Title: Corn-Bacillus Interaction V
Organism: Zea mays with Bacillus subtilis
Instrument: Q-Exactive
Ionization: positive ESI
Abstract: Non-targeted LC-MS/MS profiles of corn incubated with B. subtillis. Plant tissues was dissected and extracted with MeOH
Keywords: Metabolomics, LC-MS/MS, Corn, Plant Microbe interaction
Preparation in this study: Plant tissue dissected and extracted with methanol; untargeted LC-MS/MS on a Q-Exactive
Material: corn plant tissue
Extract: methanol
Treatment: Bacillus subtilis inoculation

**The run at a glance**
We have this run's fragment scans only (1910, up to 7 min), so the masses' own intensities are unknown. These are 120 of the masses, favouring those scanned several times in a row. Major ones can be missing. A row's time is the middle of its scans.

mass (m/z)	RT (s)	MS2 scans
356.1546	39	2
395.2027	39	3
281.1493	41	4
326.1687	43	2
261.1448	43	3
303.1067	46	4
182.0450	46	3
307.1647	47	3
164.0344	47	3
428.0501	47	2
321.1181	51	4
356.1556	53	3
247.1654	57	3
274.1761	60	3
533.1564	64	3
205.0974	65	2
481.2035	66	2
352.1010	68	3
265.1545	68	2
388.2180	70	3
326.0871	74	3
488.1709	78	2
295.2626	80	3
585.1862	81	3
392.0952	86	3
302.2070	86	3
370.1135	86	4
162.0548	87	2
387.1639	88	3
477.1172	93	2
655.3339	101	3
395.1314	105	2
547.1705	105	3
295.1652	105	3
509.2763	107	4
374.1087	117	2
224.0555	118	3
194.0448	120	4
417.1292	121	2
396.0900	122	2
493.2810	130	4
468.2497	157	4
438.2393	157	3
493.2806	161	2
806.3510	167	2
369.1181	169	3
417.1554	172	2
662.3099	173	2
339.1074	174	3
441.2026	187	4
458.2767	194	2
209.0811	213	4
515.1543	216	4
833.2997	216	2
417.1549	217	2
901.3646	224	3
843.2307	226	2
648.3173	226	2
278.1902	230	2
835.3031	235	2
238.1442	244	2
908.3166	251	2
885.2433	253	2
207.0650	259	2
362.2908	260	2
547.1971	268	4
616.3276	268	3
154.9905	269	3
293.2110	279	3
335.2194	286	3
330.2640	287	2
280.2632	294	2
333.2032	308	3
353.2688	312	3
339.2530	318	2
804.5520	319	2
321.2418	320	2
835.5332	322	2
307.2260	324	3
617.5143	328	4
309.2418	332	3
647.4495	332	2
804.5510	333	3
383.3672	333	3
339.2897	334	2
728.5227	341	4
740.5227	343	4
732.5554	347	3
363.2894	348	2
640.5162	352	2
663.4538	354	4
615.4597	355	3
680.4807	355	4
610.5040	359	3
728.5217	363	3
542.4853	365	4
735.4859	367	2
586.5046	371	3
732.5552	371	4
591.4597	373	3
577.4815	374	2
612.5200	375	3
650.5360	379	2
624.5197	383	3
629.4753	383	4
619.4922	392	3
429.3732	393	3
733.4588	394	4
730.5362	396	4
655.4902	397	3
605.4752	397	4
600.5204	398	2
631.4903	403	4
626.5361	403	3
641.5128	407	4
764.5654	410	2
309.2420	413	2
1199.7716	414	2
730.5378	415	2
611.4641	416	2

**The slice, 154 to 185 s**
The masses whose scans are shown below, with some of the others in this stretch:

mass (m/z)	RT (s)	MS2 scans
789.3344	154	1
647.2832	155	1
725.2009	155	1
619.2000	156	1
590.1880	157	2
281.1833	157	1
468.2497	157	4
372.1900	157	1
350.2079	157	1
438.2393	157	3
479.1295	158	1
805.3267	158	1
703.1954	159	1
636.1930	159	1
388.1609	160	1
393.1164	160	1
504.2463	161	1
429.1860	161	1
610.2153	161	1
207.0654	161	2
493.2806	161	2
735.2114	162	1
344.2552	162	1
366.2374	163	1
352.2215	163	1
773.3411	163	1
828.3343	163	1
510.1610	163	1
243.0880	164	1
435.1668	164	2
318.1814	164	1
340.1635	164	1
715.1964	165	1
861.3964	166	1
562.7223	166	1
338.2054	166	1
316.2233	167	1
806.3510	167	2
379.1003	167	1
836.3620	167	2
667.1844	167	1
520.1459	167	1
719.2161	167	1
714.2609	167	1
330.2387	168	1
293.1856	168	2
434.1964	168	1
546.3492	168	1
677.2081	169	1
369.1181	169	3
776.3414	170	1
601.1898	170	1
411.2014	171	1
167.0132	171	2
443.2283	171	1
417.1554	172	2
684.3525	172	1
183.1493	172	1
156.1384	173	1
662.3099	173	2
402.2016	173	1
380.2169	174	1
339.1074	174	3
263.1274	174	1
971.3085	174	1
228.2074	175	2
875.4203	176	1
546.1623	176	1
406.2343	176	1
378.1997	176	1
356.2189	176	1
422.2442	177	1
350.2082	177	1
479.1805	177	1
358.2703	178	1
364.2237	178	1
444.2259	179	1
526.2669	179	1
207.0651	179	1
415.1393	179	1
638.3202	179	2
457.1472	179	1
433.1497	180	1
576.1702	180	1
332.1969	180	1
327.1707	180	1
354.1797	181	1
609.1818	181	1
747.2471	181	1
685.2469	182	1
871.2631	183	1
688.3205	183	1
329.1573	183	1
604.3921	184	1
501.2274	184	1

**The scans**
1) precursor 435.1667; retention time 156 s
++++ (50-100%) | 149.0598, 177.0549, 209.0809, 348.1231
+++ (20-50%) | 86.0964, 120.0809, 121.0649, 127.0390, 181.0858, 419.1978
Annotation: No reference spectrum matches. Formula candidates: C23H23N4O5+, score 0.15. Fragments with one fitting formula: 120.0809 C8H10N+, 86.0964 C5H12N+. Commonly read as 120.0809 (phenylalanine immonium), 86.0964 (leucine or isoleucine immonium), though other structures fit.

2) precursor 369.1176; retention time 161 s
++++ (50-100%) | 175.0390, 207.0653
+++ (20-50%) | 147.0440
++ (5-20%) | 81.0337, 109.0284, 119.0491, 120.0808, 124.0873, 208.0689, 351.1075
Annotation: Ion formula C17H21O9+; adduct and structure open. Likely class: Cinnamic acids and derivatives.
Peak formulas, by exact mass: 351.1075 = C17H19O8+; 207.0653 = C11H11O4+; 175.0390 = C10H7O3+; 147.0440 = C9H7O2+; 119.0491 = C8H7O+; 109.0284 = C6H5O2+; 81.0337 = C5H5O+

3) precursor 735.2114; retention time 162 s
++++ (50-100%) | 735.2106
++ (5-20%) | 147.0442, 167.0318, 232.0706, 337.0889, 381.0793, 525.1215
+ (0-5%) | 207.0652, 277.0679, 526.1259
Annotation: Likely formula C32H40O18 ([M+Na]+, ion C32H40NaO18+).
Peak formulas, by exact mass: 735.2106 = C32H40NaO18+ (precursor); 337.0889 = C14H18NaO8+; 277.0679 = C12H14NaO6+; 232.0706 = C11H13NaO4+•; 207.0652 = C11H11O4+; 167.0318 = C6H8NaO4+; 147.0442 = C9H7O2+

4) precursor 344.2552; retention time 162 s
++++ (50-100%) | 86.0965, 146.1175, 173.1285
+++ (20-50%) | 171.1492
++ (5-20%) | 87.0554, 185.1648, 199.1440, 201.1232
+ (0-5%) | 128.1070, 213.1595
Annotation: Likely formula C17H33N3O4 ([M+H]+, ion C17H34N3O4+). Likely class: Polypeptides.
Peak formulas, by exact mass: 213.1595 = C11H21N2O2+; 201.1232 = C9H17N2O3+; 199.1440 = C10H19N2O2+; 185.1648 = C10H21N2O+; 173.1285 = C8H17N2O2+; 171.1492 = C9H19N2O+; 146.1175 = C7H16NO2+; 128.1070 = C7H14NO+; 87.0554 = C3H7N2O+; 86.0965 = C5H12N+

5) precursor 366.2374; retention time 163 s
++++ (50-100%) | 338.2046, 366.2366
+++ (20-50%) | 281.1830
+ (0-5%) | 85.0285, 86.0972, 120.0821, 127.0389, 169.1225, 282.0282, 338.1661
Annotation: Appears at about the same time as scan 4, and together they fit one molecule, C17H33N3O4, as [M+H]+ there and [M+Na]+ here. That would make the ion C17H33N3NaO4+.
Peak formulas, by exact mass: 366.2366 = C17H33N3NaO4+ (precursor); 338.2046 = C15H29N3NaO4+; 281.1830 = C13H26N2NaO3+; 169.1225 = C10H17O2+; 127.0389 = C6H7O3+; 86.0972 = C5H12N+; 85.0285 = C4H5O2+

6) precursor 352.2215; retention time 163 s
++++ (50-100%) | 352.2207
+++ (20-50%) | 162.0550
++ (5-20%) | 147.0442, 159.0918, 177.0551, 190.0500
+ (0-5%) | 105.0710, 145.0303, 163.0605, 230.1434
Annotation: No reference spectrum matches. No confident formula. Fragments with one fitting formula: 159.0918 C10H11N2+, 105.0710 C8H9+.

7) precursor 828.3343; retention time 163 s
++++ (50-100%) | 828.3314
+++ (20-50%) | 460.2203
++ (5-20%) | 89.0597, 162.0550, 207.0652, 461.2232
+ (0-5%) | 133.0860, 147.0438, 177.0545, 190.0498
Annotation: Likely formula C42H51N3O13 ([M+Na]+, ion C42H51N3NaO13+). This ion alone may not settle the call.
Peak formulas, by exact mass: 828.3314 = C42H51N3NaO13+ (precursor); 207.0652 = C11H11O4+; 190.0498 = C10H8NO3+; 177.0545 = C10H9O3+; 162.0550 = C9H8NO2+; 147.0438 = C9H7O2+; 133.0860 = C6H13O3+; 89.0597 = C4H9O2+

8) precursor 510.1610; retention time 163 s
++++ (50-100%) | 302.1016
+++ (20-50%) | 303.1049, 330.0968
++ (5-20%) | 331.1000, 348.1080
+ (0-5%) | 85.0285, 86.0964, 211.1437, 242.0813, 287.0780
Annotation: Likely formula C23H27NO12 ([M+H]+, ion C23H28NO12+).
Peak formulas, by exact mass: 348.1080 = C17H18NO7+; 330.0968 = C17H16NO6+; 302.1016 = C16H16NO5+

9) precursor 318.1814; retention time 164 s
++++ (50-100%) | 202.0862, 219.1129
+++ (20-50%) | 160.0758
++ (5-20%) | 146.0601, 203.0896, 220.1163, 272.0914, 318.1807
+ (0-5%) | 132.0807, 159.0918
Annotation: Likely formula C17H23N3O3 ([M+H]+, ion C17H24N3O3+). Likely class: Carboxylic acids and derivatives.
Ranked candidates for C17H23N3O3 [M+H]+: 20% COC(=O)C(Cc1c[nH]c2ccccc12)NC(=O)C(N)C(C)C (in silico); 80% none of these
Peak formulas, by exact mass: 318.1807 = C17H24N3O3+ (precursor); 219.1129 = C12H15N2O2+; 202.0862 = C12H12NO2+; 160.0758 = C10H10NO+; 159.0918 = C10H11N2+; 146.0601 = C9H8NO+; 132.0807 = C9H10N+

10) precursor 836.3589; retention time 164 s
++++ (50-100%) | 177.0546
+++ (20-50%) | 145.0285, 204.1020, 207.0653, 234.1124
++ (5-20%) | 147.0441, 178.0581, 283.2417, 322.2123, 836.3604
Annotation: Likely formula C43H53N3O14 ([M+H]+, ion C43H54N3O14+). A better scan would help confirm this.
Peak formulas, by exact mass: 836.3604 = C43H54N3O14+ (precursor); 322.2123 = C17H28N3O3+; 283.2417 = C21H31+; 234.1124 = C13H16NO3+; 207.0653 = C11H11O4+; 204.1020 = C12H14NO2+; 177.0546 = C10H9O3+; 147.0441 = C9H7O2+; 145.0285 = C9H5O2+

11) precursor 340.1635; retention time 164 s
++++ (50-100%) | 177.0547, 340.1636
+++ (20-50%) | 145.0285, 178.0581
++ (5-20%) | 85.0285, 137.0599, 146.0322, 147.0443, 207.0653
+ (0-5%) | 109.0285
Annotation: Comes out with scan 9, and the two masses fit one molecule, C17H23N3O3, as [M+H]+ there and [M+Na]+ here. So this ion is probably C17H23N3NaO3+.
Peak formulas, by exact mass: 340.1636 = C17H23N3NaO3+ (precursor); 177.0547 = C10H9O3+; 147.0443 = C9H7O2+; 145.0285 = C9H5O2+; 137.0599 = C8H9O2+; 109.0285 = C6H5O2+; 85.0285 = C4H5O2+

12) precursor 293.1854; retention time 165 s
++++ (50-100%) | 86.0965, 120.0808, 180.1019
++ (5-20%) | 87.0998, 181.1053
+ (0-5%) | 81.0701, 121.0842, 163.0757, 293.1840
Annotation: Tentatively COC(=O)C(Cc1ccccc1)NC(=O)C(N)CC(C)C or a related isomer (C16H24N2O3, [M+H]+). Likely class: Carboxylic acids and derivatives.
Peak formulas, by exact mass: 293.1840 = C16H25N2O3+ (precursor); 180.1019 = C10H14NO2+; 120.0808 = C8H10N+; 86.0965 = C5H12N+

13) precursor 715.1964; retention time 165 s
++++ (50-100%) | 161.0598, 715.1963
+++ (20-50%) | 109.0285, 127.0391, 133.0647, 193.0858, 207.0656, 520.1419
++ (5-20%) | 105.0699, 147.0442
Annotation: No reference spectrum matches. No confident formula. Fragments with one fitting formula: 105.0699 C8H9+.

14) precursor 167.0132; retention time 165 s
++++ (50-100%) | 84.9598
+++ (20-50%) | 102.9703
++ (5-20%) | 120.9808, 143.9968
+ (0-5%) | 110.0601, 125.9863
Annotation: Reads as inorganic or metal-containing ion.

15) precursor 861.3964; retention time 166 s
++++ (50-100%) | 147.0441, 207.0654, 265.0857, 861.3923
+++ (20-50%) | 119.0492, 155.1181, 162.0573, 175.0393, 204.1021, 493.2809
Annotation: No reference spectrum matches. No confident formula.

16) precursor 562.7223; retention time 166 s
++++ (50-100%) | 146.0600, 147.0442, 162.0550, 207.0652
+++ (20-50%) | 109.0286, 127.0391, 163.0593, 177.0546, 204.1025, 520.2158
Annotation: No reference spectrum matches. No confident formula.

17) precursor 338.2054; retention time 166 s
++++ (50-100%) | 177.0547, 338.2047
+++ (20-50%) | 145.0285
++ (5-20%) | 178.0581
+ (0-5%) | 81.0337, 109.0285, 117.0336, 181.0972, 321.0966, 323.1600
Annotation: Likely formula C15H29N3O4 ([M+Na]+, ion C15H29N3NaO4+). This ion alone may not settle the call.
Peak formulas, by exact mass: 338.2047 = C15H29N3NaO4+ (precursor); 177.0547 = C10H9O3+; 145.0285 = C9H5O2+

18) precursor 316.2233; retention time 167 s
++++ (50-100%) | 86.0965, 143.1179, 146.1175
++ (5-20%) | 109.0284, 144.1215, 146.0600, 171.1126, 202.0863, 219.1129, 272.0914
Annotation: Comes out with scan 17, and together they fit one molecule, C15H29N3O4, as [M+Na]+ there and [M+H]+ here. That would make the ion C15H30N3O4+.
Peak formulas, by exact mass: 171.1126 = C8H15N2O2+; 146.1175 = C7H16NO2+; 146.0600 = C9H8NO+; 143.1179 = C7H15N2O+; 109.0284 = C6H5O2+; 86.0965 = C5H12N+

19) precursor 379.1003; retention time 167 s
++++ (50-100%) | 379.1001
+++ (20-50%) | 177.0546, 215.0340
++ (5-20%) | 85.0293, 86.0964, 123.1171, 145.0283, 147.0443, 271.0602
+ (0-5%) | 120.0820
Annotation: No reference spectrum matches. No confident formula. Fragments with one fitting formula: 123.1171 C9H15+, 86.0964 C5H12N+, 85.0293 C4H5O2+. Commonly read as 86.0964 (leucine or isoleucine immonium), though other structures fit.

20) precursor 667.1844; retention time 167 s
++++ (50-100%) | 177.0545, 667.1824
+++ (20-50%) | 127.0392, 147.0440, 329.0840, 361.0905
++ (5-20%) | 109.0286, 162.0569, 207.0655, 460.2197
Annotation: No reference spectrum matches. No confident formula.

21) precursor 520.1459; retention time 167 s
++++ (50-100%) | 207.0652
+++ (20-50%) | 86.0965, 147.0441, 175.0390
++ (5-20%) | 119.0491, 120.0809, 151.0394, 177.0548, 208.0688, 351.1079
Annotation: Ion formula C24H26NO12+; adduct and structure open.
Peak formulas, by exact mass: 351.1079 = C17H19O8+; 207.0652 = C11H11O4+; 177.0548 = C10H9O3+; 175.0390 = C10H7O3+; 151.0394 = C8H7O3+; 147.0441 = C9H7O2+; 120.0809 = C8H10N+; 119.0491 = C8H7O+; 86.0965 = C5H12N+

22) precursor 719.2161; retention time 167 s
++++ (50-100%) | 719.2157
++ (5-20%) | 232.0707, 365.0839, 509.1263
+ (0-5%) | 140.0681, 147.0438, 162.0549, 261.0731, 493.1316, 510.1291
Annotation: Likely formula C32H40O17 ([M+Na]+, ion C32H40NaO17+).
Peak formulas, by exact mass: 719.2157 = C32H40NaO17+ (precursor); 365.0839 = C15H18NaO9+; 261.0731 = C12H14NaO5+; 232.0707 = C11H13NaO4+•; 147.0438 = C9H7O2+

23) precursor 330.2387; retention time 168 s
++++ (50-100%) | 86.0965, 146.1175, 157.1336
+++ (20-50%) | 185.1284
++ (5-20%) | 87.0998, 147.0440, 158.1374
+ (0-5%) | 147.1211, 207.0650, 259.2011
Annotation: Likely formula C16H31N3O4 ([M+H]+, ion C16H32N3O4+). Likely class: Polypeptides.
Peak formulas, by exact mass: 259.2011 = C13H27N2O3+; 185.1284 = C9H17N2O2+; 157.1336 = C8H17N2O+; 147.0440 = C9H7O2+; 146.1175 = C7H16NO2+; 86.0965 = C5H12N+

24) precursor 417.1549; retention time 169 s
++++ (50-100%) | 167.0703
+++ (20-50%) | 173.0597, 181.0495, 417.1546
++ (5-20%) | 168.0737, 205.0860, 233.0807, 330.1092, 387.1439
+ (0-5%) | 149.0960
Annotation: Ion formula C22H25O8+; adduct and structure open.
Ranked candidates for C22H26O9 [M+H-H2O]+: 31% Ciwujiatone, COc1cc(C(=O)C2COC(c3cc(OC)c(O)c(OC)c3)C2CO)cc(OC)c1O; 69% none of these
Peak formulas, by exact mass: 417.1546 = C22H25O8+ (precursor); 387.1439 = C21H23O7+; 233.0807 = C13H13O4+; 205.0860 = C12H13O3+; 181.0495 = C9H9O4+; 173.0597 = C11H9O2+; 167.0703 = C9H11O3+; 149.0960 = C10H13O+

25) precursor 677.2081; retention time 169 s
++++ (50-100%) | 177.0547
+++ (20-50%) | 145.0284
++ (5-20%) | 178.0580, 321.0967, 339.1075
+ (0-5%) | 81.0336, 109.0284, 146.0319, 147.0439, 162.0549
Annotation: helonioside A, COc1cc(C=CC(=O)OCC2OC(CO)(OC3OC(CO)C(O)C(O)C3O)C(OC(=O)C=Cc3ccc(O)c(OC)c3)C2O)ccc1O or a close isomer (C32H38O17, [M+H-H2O]+). Likely class: Cinnamic acids and derivatives.
Peak formulas, by exact mass: 339.1075 = C16H19O8+; 321.0967 = C16H17O7+; 177.0547 = C10H9O3+; 145.0284 = C9H5O2+

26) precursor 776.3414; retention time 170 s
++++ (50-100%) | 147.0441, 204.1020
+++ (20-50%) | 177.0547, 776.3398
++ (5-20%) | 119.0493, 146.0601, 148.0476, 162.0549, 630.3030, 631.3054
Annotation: Likely formula C41H49N3O12 ([M+H]+, ion C41H50N3O12+).
Peak formulas, by exact mass: 776.3398 = C41H50N3O12+ (precursor); 204.1020 = C12H14NO2+; 177.0547 = C10H9O3+; 162.0549 = C9H8NO2+; 147.0441 = C9H7O2+; 146.0601 = C9H8NO+; 119.0493 = C8H7O+

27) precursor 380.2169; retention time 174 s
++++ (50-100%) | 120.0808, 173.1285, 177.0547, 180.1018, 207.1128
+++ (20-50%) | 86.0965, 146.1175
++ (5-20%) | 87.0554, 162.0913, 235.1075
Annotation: Likely formula C19H29N3O5 ([M+H]+, ion C19H30N3O5+).
Ranked candidates for C19H29N3O5 [M+H]+: 14% COC(=O)C(CC(C)C)NC(=O)C(Cc1ccccc1)NC(=O)C(N)CO (in silico); 9% CCC(C)C(NC(=O)C(Cc1ccccc1)NC(=O)C(N)CO)C(=O)OC (in silico); 77% none of these
Peak formulas, by exact mass: 235.1075 = C12H15N2O3+; 207.1128 = C11H15N2O2+; 180.1018 = C10H14NO2+; 177.0547 = C10H9O3+; 173.1285 = C8H17N2O2+; 162.0913 = C10H12NO+; 146.1175 = C7H16NO2+; 120.0808 = C8H10N+; 87.0554 = C3H7N2O+; 86.0965 = C5H12N+

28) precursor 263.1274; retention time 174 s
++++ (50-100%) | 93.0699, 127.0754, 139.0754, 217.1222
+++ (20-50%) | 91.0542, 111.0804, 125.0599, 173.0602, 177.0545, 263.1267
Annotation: Ion formula C15H19O4+; adduct and structure open.
Peak formulas, by exact mass: 263.1267 = C15H19O4+ (precursor); 217.1222 = C14H17O2+; 177.0545 = C10H9O3+; 173.0602 = C11H9O2+; 139.0754 = C8H11O2+; 127.0754 = C7H11O2+; 125.0599 = C7H9O2+; 111.0804 = C7H11O+; 93.0699 = C7H9+; 91.0542 = C7H7+

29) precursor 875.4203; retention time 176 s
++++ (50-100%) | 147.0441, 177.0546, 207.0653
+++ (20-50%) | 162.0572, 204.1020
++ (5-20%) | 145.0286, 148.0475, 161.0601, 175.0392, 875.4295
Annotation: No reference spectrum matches. No confident formula.

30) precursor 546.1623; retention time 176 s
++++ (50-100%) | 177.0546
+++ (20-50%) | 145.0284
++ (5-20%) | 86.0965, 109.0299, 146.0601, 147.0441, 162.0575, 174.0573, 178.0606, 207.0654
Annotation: Best ion formula, uncertain: C26H28NO12+.
Peak formulas, by exact mass: 207.0654 = C11H11O4+; 177.0546 = C10H9O3+; 147.0441 = C9H7O2+; 146.0601 = C9H8NO+; 145.0284 = C9H5O2+; 86.0965 = C5H12N+

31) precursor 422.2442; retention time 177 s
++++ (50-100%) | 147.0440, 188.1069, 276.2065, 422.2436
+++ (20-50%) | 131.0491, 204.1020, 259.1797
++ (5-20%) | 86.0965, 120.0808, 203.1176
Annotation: Likely formula C25H31N3O3 ([M+H]+, ion C25H32N3O3+).
Peak formulas, by exact mass: 422.2436 = C25H32N3O3+ (precursor); 276.2065 = C16H26N3O+; 259.1797 = C16H23N2O+; 204.1020 = C12H14NO2+; 203.1176 = C12H15N2O+; 188.1069 = C12H14NO+; 147.0440 = C9H7O2+; 131.0491 = C9H7O+; 120.0808 = C8H10N+; 86.0965 = C5H12N+

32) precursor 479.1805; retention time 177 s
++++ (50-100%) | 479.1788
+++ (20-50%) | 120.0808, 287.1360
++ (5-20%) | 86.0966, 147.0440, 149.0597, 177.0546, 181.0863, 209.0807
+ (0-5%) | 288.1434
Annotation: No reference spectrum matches. No confident formula. Fragments with one fitting formula: 120.0808 C8H10N+, 86.0966 C5H12N+. Commonly read as 120.0808 (phenylalanine immonium), 86.0966 (leucine or isoleucine immonium), though other structures fit.

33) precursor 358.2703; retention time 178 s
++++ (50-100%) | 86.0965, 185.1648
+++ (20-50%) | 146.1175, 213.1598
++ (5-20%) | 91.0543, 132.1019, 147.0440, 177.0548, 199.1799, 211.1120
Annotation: Likely formula C18H35N3O4 ([M+H]+, ion C18H36N3O4+). Likely class: Polypeptides.
Peak formulas, by exact mass: 213.1598 = C11H21N2O2+; 199.1799 = C11H23N2O+; 185.1648 = C10H21N2O+; 177.0548 = C10H9O3+; 147.0440 = C9H7O2+; 146.1175 = C7H16NO2+; 132.1019 = C6H14NO2+; 91.0543 = C7H7+; 86.0965 = C5H12N+

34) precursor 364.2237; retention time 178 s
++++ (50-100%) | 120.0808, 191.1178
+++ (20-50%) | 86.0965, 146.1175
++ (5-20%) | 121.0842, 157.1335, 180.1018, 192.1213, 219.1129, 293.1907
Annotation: Likely formula C19H29N3O4 ([M+H]+, ion C19H30N3O4+). Likely class: Polypeptides.
Ranked candidates for C19H29N3O4 [M+H]+: 14% COC(=O)C(CC(C)C)NC(=O)C(Cc1ccccc1)NC(=O)C(C)N (in silico); 86% none of these
Peak formulas, by exact mass: 219.1129 = C12H15N2O2+; 191.1178 = C11H15N2O+; 180.1018 = C10H14NO2+; 157.1335 = C8H17N2O+; 146.1175 = C7H16NO2+; 120.0808 = C8H10N+; 86.0965 = C5H12N+

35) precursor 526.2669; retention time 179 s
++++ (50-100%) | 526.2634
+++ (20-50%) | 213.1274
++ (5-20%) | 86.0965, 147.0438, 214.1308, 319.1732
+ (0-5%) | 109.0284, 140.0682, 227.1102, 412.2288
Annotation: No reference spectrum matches. No confident formula. Fragments with one fitting formula: 86.0965 C5H12N+. Commonly read as 86.0965 (leucine or isoleucine immonium), though other structures fit.

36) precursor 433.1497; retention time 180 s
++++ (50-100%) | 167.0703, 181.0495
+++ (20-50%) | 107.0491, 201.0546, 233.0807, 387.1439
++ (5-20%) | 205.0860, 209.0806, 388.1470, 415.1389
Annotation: Likely formula C22H24O9 ([M+H]+, ion C22H25O9+).
Ranked candidates for C22H24O9 [M+H]+: 8% COc1cc(CC2C(=O)OCC2C(=O)c2cc(OC)c(O)c(OC)c2)cc(OC)c1O (in silico); 4% COc1cc(C2OC(=O)C3C(c4cc(OC)c(O)c(OC)c4)OCC23)cc(OC)c1O (in silico); 3% COc1cc(CC2COC(=O)C2C(=O)c2cc(OC)c(O)c(OC)c2)cc(OC)c1O (in silico); 85% none of these
Peak formulas, by exact mass: 415.1389 = C22H23O8+; 387.1439 = C21H23O7+; 233.0807 = C13H13O4+; 209.0806 = C11H13O4+; 205.0860 = C12H13O3+; 201.0546 = C12H9O3+; 181.0495 = C9H9O4+; 167.0703 = C9H11O3+; 107.0491 = C7H7O+

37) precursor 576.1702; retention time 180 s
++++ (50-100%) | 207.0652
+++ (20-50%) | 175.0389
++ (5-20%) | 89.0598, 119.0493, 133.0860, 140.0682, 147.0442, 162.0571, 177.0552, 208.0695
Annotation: Ion formula C27H30NO13+; adduct and structure open.
Peak formulas, by exact mass: 207.0652 = C11H11O4+; 177.0552 = C10H9O3+; 175.0389 = C10H7O3+; 147.0442 = C9H7O2+; 133.0860 = C6H13O3+; 119.0493 = C8H7O+; 89.0598 = C4H9O2+

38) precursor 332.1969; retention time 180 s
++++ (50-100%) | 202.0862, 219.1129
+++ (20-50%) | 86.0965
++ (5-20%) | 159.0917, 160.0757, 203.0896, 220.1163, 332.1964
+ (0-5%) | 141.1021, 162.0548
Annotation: Tentatively COC(=O)C(Cc1c[nH]c2ccccc12)NC(=O)C(N)CC(C)C or a related isomer (C18H25N3O3, [M+H]+). Likely class: Carboxylic acids and derivatives.
Peak formulas, by exact mass: 332.1964 = C18H26N3O3+ (precursor); 219.1129 = C12H15N2O2+; 202.0862 = C12H12NO2+; 160.0757 = C10H10NO+; 159.0917 = C10H11N2+; 141.1021 = C7H13N2O+; 86.0965 = C5H12N+

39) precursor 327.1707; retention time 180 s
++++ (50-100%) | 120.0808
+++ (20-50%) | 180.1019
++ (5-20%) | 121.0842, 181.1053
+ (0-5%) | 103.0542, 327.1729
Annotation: Likely COC(=O)C(Cc1ccccc1)NC(=O)C(N)Cc1ccccc1 or a close isomer (C19H22N2O3, [M+H]+). Likely class: Carboxylic acids and derivatives.
Peak formulas, by exact mass: 327.1729 = C19H23N2O3+ (precursor); 180.1019 = C10H14NO2+; 120.0808 = C8H10N+

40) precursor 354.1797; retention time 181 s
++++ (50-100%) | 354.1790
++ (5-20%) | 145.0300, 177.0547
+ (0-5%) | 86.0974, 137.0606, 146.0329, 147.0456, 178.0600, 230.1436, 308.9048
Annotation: Elutes with scan 38, and together they fit one molecule, C18H25N3O3, as [M+H]+ there and [M+Na]+ here. So this ion is probably C18H25N3NaO3+.

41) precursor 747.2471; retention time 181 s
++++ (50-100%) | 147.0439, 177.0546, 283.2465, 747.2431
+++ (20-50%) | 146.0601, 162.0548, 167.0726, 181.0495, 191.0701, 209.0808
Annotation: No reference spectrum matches. No confident formula.

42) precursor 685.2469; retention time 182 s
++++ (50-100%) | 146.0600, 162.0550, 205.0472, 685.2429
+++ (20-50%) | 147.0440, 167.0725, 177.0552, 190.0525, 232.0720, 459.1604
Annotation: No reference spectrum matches. No confident formula.

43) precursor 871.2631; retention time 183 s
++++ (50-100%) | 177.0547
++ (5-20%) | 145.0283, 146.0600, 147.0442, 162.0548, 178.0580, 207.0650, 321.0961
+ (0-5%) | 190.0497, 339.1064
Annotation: Tentatively COc1cc(C=CC(=O)OCC2OC(CO)(OC3OC(CO)C(O)C(O)C3O)C(OC(=O)C=Cc3ccc(O)c(OC)c3)C2OC(=O)C=Cc2ccc(O)c(OC)c2)ccc1O or a related isomer (C42H46O20, [M+H]+). Likely class: Cinnamic acids and derivatives.
Peak formulas, by exact mass: 321.0961 = C16H17O7+; 207.0650 = C11H11O4+; 177.0547 = C10H9O3+; 147.0442 = C9H7O2+; 145.0283 = C9H5O2+

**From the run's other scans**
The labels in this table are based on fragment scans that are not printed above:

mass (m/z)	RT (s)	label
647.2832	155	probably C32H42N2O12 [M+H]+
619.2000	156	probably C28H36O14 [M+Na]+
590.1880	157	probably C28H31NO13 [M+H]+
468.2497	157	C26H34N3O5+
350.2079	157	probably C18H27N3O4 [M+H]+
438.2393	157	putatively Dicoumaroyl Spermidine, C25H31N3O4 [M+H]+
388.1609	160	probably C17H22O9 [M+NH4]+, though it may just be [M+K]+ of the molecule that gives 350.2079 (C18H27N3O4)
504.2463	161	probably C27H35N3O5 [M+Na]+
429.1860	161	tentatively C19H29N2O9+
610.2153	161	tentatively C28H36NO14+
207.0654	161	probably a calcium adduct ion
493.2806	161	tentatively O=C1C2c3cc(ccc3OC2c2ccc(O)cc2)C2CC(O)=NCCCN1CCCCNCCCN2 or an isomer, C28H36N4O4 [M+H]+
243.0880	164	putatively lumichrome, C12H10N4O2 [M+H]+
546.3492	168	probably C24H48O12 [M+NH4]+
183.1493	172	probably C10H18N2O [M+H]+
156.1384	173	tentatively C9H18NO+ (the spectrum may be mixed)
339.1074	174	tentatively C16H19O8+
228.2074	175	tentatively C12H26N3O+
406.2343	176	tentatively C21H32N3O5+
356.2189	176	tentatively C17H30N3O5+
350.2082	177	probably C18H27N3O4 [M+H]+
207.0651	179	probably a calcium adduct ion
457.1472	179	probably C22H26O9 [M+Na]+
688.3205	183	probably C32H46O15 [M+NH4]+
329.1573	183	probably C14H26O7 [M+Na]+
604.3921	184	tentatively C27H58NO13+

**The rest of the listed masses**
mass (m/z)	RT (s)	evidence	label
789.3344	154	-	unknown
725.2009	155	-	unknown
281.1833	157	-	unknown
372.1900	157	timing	probably [M+Na]+ of the molecule that gives 350.2079 (C18H27N3O4)
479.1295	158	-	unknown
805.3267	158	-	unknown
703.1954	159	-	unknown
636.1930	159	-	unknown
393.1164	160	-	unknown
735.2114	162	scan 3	probably C32H40O18 [M+Na]+
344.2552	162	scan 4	probably C17H33N3O4 [M+H]+
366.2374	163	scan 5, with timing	probably [M+Na]+ of the molecule that gives 344.2552 (C17H33N3O4)
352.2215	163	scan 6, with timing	probably [M+Na]+ of the molecule that gives 330.2387 (C16H31N3O4)
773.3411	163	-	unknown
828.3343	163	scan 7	probably C42H51N3O13 [M+Na]+
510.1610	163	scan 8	probably C23H27NO12 [M+H]+
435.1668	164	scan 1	unknown
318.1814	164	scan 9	probably C17H23N3O3 [M+H]+
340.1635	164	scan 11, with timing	probably [M+Na]+ of the molecule that gives 318.1814 (C17H23N3O3)
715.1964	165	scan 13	unknown
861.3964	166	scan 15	unknown
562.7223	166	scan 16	unknown
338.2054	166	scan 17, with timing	probably [M+Na]+ of the molecule that gives 316.2233 (C15H29N3O4)
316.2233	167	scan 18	probably C15H29N3O4 [M+H]+
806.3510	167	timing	probably [M+H]+ of the molecule that gives 828.3343 (C42H51N3O13)
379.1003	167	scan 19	unknown
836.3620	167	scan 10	probably C43H53N3O14 [M+H]+
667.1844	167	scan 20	unknown
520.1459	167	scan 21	C24H26NO12+
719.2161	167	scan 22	probably C32H40O17 [M+Na]+
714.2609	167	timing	probably [M+NH4]+ of the molecule that gives 719.2161 (C32H40O17)
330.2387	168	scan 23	probably C16H31N3O4 [M+H]+
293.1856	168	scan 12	tentatively COC(=O)C(Cc1ccccc1)NC(=O)C(N)CC(C)C or an isomer, C16H24N2O3 [M+H]+
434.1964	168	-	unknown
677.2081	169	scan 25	helonioside A or an isomer, C32H38O17 [M+H-H2O]+
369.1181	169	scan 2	C17H21O9+
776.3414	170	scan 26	probably C41H49N3O12 [M+H]+
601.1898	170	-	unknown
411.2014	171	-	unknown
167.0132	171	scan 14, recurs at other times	probably an inorganic or metal-containing ion (perhaps background, or a peak's tail)
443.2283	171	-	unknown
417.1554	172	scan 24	C22H25O8+
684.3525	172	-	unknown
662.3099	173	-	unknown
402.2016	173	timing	probably [M+Na]+ of the molecule that gives 380.2169 (C19H29N3O5)
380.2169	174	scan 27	probably C19H29N3O5 [M+H]+
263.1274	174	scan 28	C15H19O4+
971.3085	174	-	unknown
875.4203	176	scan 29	unknown
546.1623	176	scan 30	tentatively C26H28NO12+
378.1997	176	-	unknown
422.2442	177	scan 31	probably C25H31N3O3 [M+H]+
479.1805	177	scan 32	unknown
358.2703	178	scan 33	probably C18H35N3O4 [M+H]+
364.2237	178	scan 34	probably C19H29N3O4 [M+H]+
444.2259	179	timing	probably [M+Na]+ of the molecule that gives 422.2442 (C25H31N3O3)
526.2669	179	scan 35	unknown
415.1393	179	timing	probably [M+H-H2O]+ of the molecule that gives 433.1497 (C22H24O9)
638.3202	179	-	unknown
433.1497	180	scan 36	probably C22H24O9 [M+H]+
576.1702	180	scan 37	C27H30NO13+
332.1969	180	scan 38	tentatively COC(=O)C(Cc1c[nH]c2ccccc12)NC(=O)C(N)CC(C)C or an isomer, C18H25N3O3 [M+H]+
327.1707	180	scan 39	likely COC(=O)C(Cc1ccccc1)NC(=O)C(N)Cc1ccccc1 or an isomer, C19H22N2O3 [M+H]+
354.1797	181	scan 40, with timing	probably [M+Na]+ of the molecule that gives 332.1969 (tentatively COC(=O)C(Cc1c[nH]c2ccccc12)NC(=O)C(N)CC(C)C or an isomer)
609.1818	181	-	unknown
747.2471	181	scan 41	unknown
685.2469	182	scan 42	unknown
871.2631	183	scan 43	tentatively COc1cc(C=CC(=O)OCC2OC(CO)(OC3OC(CO)C(O)C(O)C3O)C(OC(=O)C=Cc3ccc(O)c(OC)c3)C2OC(=O)C=Cc2ccc(O)c(OC)c2)ccc1O or an isomer, C42H46O20 [M+H]+
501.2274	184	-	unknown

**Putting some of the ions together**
- At 157 s, 2 masses probably come from one molecule, C18H27N3O4: 350.2079 [M+H]+ and 372.1900 [M+Na]+.
- At 162 s, 2 masses probably come from one molecule, C17H33N3O4: 344.2552 [M+H]+ and 366.2374 [M+Na]+.
- At 163 s, 2 masses probably come from one molecule, C42H51N3O13: 828.3343 [M+Na]+ and 806.3510 [M+H]+.
- At 164 s, 2 masses probably come from one molecule, C17H23N3O3: 318.1814 [M+H]+ and 340.1635 [M+Na]+.
- At 167 s, 2 masses probably come from one molecule, C15H29N3O4: 316.2233 [M+H]+ and 338.2054 [M+Na]+.
- At 167 s, 2 masses probably come from one molecule, C32H40O17: 719.2161 [M+Na]+ and 714.2609 [M+NH4]+.
- At 168 s, 2 masses probably come from one molecule, C16H31N3O4: 330.2387 [M+H]+ and 352.2215 [M+Na]+.
- At 174 s, 2 masses probably come from one molecule, C19H29N3O5: 380.2169 [M+H]+ and 402.2016 [M+Na]+.
- At 177 s, 2 masses probably come from one molecule, C25H31N3O3: 422.2442 [M+H]+ and 444.2259 [M+Na]+.
- At 180 s, 2 masses probably come from one molecule, C22H24O9: 433.1497 [M+H]+ and 415.1393 [M+H-H2O]+.
- At 180 s, 2 masses probably come from one molecule, tentatively COC(=O)C(Cc1c[nH]c2ccccc12)NC(=O)C(N)CC(C)C or an isomer (C18H25N3O3): 332.1969 [M+H]+ and 354.1797 [M+Na]+.